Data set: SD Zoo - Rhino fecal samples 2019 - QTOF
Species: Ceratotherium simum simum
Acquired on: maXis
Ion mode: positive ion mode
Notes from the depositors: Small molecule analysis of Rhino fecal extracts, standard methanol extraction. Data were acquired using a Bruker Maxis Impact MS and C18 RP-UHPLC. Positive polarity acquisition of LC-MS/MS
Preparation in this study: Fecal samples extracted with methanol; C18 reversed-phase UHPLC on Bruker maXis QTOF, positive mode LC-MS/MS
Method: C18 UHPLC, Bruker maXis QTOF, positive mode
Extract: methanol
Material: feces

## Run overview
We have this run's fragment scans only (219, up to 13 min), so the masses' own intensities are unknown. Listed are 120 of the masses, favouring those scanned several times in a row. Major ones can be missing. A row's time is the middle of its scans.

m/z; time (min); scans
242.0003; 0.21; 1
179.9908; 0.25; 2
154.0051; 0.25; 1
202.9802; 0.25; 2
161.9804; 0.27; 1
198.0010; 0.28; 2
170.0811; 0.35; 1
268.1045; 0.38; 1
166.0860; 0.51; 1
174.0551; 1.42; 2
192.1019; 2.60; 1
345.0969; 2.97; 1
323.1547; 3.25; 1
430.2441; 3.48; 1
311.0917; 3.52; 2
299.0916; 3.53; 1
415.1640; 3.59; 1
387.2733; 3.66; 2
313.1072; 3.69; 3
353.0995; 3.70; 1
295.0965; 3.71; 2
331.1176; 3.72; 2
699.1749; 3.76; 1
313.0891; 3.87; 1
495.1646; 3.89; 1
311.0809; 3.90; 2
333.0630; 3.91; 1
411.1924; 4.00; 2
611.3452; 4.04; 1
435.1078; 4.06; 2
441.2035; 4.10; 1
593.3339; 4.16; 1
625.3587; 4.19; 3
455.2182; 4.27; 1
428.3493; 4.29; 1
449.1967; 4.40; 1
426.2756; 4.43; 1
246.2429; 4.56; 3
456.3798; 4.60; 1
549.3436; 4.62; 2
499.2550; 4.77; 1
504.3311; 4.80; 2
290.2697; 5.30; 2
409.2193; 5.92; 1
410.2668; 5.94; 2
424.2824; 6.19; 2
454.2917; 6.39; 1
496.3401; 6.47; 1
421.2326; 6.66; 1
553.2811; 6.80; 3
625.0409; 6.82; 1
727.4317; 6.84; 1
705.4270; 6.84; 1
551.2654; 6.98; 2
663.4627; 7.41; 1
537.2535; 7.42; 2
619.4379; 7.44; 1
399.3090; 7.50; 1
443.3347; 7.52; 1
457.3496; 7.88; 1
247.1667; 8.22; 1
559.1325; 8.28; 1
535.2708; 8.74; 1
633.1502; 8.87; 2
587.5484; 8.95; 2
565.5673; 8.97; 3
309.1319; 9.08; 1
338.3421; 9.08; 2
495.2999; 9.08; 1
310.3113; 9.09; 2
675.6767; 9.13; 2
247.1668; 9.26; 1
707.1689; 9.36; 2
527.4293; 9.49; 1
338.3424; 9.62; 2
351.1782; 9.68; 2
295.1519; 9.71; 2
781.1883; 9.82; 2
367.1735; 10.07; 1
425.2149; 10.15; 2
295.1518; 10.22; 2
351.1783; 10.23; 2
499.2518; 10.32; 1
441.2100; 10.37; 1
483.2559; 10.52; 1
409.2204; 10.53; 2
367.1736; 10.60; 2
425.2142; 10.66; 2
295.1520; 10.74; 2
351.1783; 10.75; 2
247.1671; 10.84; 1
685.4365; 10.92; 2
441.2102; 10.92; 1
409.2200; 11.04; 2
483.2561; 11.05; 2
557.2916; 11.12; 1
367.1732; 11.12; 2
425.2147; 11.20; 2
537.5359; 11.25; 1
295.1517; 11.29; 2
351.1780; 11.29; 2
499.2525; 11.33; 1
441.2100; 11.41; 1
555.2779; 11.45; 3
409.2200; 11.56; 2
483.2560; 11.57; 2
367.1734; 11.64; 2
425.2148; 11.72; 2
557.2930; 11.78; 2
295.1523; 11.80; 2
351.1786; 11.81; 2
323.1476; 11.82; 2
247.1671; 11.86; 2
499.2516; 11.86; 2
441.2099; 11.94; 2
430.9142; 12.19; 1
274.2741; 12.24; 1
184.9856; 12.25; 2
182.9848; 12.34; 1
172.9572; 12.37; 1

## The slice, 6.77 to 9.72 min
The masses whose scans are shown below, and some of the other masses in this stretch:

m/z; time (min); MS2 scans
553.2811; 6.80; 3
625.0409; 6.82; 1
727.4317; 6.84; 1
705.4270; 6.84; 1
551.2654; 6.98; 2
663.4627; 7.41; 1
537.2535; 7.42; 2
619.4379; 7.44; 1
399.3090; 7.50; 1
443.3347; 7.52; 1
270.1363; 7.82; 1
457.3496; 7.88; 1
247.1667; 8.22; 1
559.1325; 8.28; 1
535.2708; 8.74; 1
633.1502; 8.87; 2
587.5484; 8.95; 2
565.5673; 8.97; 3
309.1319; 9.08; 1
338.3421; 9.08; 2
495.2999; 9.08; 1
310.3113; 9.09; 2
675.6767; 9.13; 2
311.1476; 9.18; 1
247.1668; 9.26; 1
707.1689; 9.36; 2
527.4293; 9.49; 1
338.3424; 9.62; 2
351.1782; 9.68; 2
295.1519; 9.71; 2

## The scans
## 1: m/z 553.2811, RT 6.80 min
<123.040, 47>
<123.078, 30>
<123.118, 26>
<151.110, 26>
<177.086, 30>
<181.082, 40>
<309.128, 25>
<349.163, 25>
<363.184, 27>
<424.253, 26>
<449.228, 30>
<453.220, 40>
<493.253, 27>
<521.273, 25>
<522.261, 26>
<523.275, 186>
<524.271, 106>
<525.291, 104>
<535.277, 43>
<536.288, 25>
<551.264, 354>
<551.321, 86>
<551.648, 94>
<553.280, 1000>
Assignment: Best ion formula, uncertain: C30H42NaO8+. A better scan would help confirm this.

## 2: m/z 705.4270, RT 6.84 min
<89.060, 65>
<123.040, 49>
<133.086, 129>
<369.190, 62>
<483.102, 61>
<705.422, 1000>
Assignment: Best ion formula, uncertain: C32H65O16+.
Peak formulas, by exact mass: 705.422: C32H65O16+ (precursor); 369.190: C19H29O7+; 133.086: C6H13O3+; 89.060: C4H9O2+

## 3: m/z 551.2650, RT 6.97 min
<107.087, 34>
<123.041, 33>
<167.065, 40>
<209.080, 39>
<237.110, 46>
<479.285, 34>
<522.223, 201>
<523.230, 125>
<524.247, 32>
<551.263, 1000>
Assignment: Ion C33H35N4O4+, likely [M+H]+ of C33H34N4O4; structure open. Class: Tetrapyrroles and derivatives. A better scan would help confirm this.
Peak formulas, by exact mass: 551.263: C33H35N4O4+ (precursor); 523.230: C31H31N4O4+ loss of C2H4; 209.080: C11H13O4+
Structure candidates for C33H34N4O4 [M+H]+, most likely first: CCCC1=C(C)c2cc3nc(cc4[nH]c(cc5[nH]c6c(c1n2)C(=O)OC(=O)c6c5C)C(CC)C4C)C(C(C)=O)=C3C 0.12; CCC1=C(C)C2=NC1=CC1=NC3=C(C(=O)OC(=O)C3=C1C)C1=NC(=CC3=NC(=C2)C(CC)=C3C)C(C)C1CCCO (in silico) 0.03; other 0.85

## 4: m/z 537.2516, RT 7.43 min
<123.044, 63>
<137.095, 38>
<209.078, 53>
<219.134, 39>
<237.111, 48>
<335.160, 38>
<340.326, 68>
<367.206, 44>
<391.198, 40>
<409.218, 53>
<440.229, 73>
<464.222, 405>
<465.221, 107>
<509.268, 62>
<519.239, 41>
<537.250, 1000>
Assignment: Ion C32H33N4O4+, likely [M+H]+ of C32H32N4O4; structure open. A better scan would help confirm this.
Peak formulas, by exact mass: 537.250: C32H33N4O4+ (precursor); 519.239: C32H31N4O3+ loss of H2O; 465.221: C30H29N2O3+ loss of C2H4N2O; 464.222: C31H30NO3+ loss of CH3N3O; 409.218: C29H29O2+; 367.206: C27H27O+; 219.134: C9H19N2O4+
Structure candidates for C32H32N4O4 [M+H]+, most likely first: C=Cc1c(C)c2cc3nc(cc4[nH]c(cc5nc(cc1[nH]2)C(C)=C5CC)c(C)c4C(=O)O)C(CCC(=O)O)=C3C 0.08; CCC1=C(C)C2=CC3=NC(=CC4=NC(=CC5=NC(=CC1=N2)C(C)=C5)C(C)=C4CCC(=O)O)C(CCC(=O)O)=C3C 0.04; other 0.88

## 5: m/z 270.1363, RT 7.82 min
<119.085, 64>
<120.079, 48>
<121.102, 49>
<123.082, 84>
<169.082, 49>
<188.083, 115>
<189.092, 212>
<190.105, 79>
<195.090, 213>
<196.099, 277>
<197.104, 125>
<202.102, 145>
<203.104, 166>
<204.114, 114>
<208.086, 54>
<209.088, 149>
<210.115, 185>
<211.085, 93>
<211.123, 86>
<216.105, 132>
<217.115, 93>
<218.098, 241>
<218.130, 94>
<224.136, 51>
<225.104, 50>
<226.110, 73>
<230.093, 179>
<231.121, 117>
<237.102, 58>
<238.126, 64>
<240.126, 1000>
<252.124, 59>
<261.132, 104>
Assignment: Neutral losses: CH2O to 240.126, 3 H2O to 216.105, C2H4O2 to 210.115. Small ions: 123.082 C8H11O+, 119.085 C9H11+. Formula: undetermined. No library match.

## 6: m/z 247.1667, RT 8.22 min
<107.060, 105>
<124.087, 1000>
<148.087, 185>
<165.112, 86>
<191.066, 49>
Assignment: Best ion formula, uncertain: C12H19N6+.
Peak formulas, by exact mass: 148.087: C8H10N3+ loss of C4H9N3; 124.087: C6H10N3+; 107.060: C6H7N2+

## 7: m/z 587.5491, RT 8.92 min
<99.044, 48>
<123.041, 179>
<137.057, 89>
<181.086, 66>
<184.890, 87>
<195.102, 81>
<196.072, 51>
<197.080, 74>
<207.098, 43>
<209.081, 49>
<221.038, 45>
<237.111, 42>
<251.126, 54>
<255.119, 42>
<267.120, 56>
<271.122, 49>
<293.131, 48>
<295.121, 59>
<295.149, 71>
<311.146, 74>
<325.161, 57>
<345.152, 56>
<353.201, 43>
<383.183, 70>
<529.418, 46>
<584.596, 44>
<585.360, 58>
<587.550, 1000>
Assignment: Best ion formula, uncertain: C36H72N2NaO2+. This ion alone may not settle the call.

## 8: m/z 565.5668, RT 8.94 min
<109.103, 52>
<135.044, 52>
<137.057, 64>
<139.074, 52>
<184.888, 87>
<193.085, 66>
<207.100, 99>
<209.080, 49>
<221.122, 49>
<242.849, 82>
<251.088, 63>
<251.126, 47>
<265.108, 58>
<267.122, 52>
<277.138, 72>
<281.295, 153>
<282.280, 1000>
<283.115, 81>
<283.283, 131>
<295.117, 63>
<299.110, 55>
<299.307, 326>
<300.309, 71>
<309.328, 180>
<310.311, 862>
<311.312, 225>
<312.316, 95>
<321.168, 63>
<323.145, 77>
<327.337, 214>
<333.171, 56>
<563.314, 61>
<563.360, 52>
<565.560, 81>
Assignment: [M+H]+ of C36H72N2O2; probably N-[2-(hexadecanoylamino)ethyl]octadecanamide, CCCCCCCCCCCCCCCCCC(=O)NCCNC(=O)CCCCCCCCCCCCCCC or a near isomer.
Peak formulas, by exact mass: 327.337: C20H43N2O+; 310.311: C20H40NO+; 309.328: C20H41N2+; 299.307: C18H39N2O+; 282.280: C18H36NO+; 281.295: C18H37N2+

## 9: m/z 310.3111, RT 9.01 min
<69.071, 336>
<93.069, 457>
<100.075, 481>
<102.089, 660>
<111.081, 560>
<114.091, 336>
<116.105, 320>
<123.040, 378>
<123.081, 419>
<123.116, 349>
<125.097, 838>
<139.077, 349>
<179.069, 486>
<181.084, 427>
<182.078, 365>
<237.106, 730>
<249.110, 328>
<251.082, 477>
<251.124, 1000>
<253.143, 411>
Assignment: Best ion formula, uncertain: C20H40NO+. A better scan would help confirm this. Much of the strong signal is not assigned to this ion.

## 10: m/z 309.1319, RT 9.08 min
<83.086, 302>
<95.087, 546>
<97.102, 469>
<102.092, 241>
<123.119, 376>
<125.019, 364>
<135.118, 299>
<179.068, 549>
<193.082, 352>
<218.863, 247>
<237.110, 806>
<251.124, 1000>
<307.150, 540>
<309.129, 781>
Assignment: Best ion formula, uncertain: C14H22NaO6+. A better scan would help confirm this.
Peak formulas, by exact mass: 309.129: C14H22NaO6+ (precursor); 251.124: C12H20NaO4+ loss of C2H2O2; 179.068: C8H12NaO3+; 97.102: C7H13+; 83.086: C6H11+

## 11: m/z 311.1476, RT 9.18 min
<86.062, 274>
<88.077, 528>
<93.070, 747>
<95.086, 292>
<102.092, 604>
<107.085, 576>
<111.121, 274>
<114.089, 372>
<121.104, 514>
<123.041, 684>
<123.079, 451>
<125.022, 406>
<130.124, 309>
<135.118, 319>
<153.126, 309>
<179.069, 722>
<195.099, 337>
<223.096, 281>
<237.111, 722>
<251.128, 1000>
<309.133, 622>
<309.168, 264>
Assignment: Best ion formula, uncertain: C14H24NaO6+. A better scan would help confirm this.
Peak formulas, by exact mass: 251.128: C14H19O4+; 223.096: C12H15O4+; 195.099: C9H16NaO3+; 179.069: C8H12NaO3+; 153.126: C10H17O+; 135.118: C10H15+; 125.022: C6H5O3+; 123.079: C6H12NaO+; 107.085: C8H11+; 95.086: C7H11+; 93.070: C7H9+

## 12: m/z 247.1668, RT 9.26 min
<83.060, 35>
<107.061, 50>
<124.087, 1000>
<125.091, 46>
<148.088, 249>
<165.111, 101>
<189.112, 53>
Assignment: Best ion formula, uncertain: C12H19N6+.
Peak formulas, by exact mass: 148.088: C8H10N3+ loss of C4H9N3; 124.087: C6H10N3+; 107.061: C6H7N2+

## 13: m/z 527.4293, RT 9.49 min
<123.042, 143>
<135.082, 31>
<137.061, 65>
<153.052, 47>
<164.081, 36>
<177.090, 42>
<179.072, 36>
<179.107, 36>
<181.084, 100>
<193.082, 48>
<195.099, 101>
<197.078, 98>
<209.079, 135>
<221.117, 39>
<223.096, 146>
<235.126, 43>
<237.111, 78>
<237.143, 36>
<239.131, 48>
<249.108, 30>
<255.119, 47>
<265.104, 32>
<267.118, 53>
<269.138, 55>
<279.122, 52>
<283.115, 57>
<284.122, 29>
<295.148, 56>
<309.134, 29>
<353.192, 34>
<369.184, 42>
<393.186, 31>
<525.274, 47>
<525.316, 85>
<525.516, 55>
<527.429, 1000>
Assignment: Small ions: 137.061 C8H9O2+, 135.082 C9H11O+. Formula: undetermined. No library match.

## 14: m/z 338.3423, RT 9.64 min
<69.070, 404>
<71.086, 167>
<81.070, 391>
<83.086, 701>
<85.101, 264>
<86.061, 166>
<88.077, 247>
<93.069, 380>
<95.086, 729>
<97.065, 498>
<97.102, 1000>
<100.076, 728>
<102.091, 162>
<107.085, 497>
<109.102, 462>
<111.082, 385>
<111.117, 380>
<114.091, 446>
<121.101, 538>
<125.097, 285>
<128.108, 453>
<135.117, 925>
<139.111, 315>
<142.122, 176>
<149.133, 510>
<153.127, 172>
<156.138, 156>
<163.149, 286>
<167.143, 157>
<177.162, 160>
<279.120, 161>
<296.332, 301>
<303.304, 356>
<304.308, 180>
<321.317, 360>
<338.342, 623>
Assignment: Ion C22H44NO+, likely [M+H]+ of C22H43NO; structure open.
Peak formulas, by exact mass: 338.342: C22H44NO+ (precursor); 321.317: C22H41O+ loss of NH3; 303.304: C22H39+ loss of H2O + NH3; 296.332: C20H42N+ loss of C2H2O; 167.143: C11H19O+; 163.149: C12H19+; 156.138: C9H18NO+; 153.127: C10H17O+; 149.133: C11H17+; 142.122: C8H16NO+; 139.111: C9H15O+; 135.117: C10H15+; 128.108: C7H14NO+; 125.097: C8H13O+; 121.101: C9H13+; 114.091: C6H12NO+; 111.117: C8H15+; 109.102: C8H13+; 107.085: C8H11+; 102.091: C5H12NO+; 100.076: C5H10NO+; 97.102: C7H13+; 97.065: C6H9O+; 95.086: C7H11+; 93.069: C7H9+; 88.077: C4H10NO+; 86.061: C4H8NO+; 85.101: C6H13+; 83.086: C6H11+; 81.070: C6H9+; 71.086: C5H11+; 69.070: C5H9+

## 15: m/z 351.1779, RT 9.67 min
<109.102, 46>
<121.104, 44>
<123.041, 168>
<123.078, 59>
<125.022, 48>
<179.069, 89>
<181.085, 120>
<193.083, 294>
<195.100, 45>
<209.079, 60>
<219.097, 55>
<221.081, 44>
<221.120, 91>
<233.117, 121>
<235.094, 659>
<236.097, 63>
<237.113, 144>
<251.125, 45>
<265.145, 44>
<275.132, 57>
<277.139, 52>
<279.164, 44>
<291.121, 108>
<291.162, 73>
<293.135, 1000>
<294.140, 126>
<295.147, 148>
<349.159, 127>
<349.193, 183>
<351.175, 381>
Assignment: Ion C17H28NaO6+, likely [M+Na]+ of C17H28O6; structure open.
Peak formulas, by exact mass: 351.175: C17H28NaO6+ (precursor); 293.135: C14H22NaO5+ loss of C3H6O; 291.121: C14H20NaO5+ loss of C3H8O; 277.139: C14H22NaO4+ loss of C3H6O2; 265.145: C15H21O4+; 251.125: C12H20NaO4+; 235.094: C11H16NaO4+; 233.117: C14H17O3+; 209.079: C9H14NaO4+; 195.100: C9H16NaO3+; 193.083: C9H14NaO3+; 181.085: C10H13O3+; 179.069: C8H12NaO3+; 125.022: C4H6NaO3+; 123.078: C6H12NaO+; 109.102: C8H13+

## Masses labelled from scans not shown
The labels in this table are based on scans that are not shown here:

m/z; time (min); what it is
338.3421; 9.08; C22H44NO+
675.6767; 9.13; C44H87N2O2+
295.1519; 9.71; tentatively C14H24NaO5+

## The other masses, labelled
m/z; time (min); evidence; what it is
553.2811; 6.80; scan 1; tentatively C30H42NaO8+
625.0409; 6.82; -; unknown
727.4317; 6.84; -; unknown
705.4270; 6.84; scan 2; tentatively C32H65O16+
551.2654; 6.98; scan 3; probably C33H34N4O4 [M+H]+
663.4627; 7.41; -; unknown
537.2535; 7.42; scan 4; probably C32H32N4O4 [M+H]+
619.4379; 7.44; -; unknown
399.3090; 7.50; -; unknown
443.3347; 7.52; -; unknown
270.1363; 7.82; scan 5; unknown
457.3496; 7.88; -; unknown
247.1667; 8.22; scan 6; tentatively C12H19N6+
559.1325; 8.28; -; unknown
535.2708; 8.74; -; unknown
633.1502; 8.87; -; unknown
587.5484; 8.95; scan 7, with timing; probably [M+Na]+ of the molecule that gives 565.5673 (likely N-[2-(hexadecanoylamino)ethyl]octadecanamide or an isomer), usually a lab contaminant
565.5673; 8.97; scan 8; likely N-[2-(hexadecanoylamino)ethyl]octadecanamide or an isomer, C36H72N2O2 [M+H]+, usually a lab contaminant
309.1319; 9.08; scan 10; tentatively C14H22NaO6+
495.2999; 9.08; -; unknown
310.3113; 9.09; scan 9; tentatively C20H40NO+ (the spectrum may be mixed)
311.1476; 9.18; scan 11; tentatively C14H24NaO6+
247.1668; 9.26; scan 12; tentatively C12H19N6+
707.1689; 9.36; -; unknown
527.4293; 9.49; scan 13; unknown
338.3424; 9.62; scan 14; probably C22H43NO [M+H]+
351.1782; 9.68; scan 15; probably C17H28O6 [M+Na]+

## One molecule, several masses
- At 8.97 min, 2 masses probably come from one molecule, likely N-[2-(hexadecanoylamino)ethyl]octadecanamide or an isomer (C36H72N2O2), usually a lab contaminant: 565.5673 [M+H]+ and 587.5484 [M+Na]+.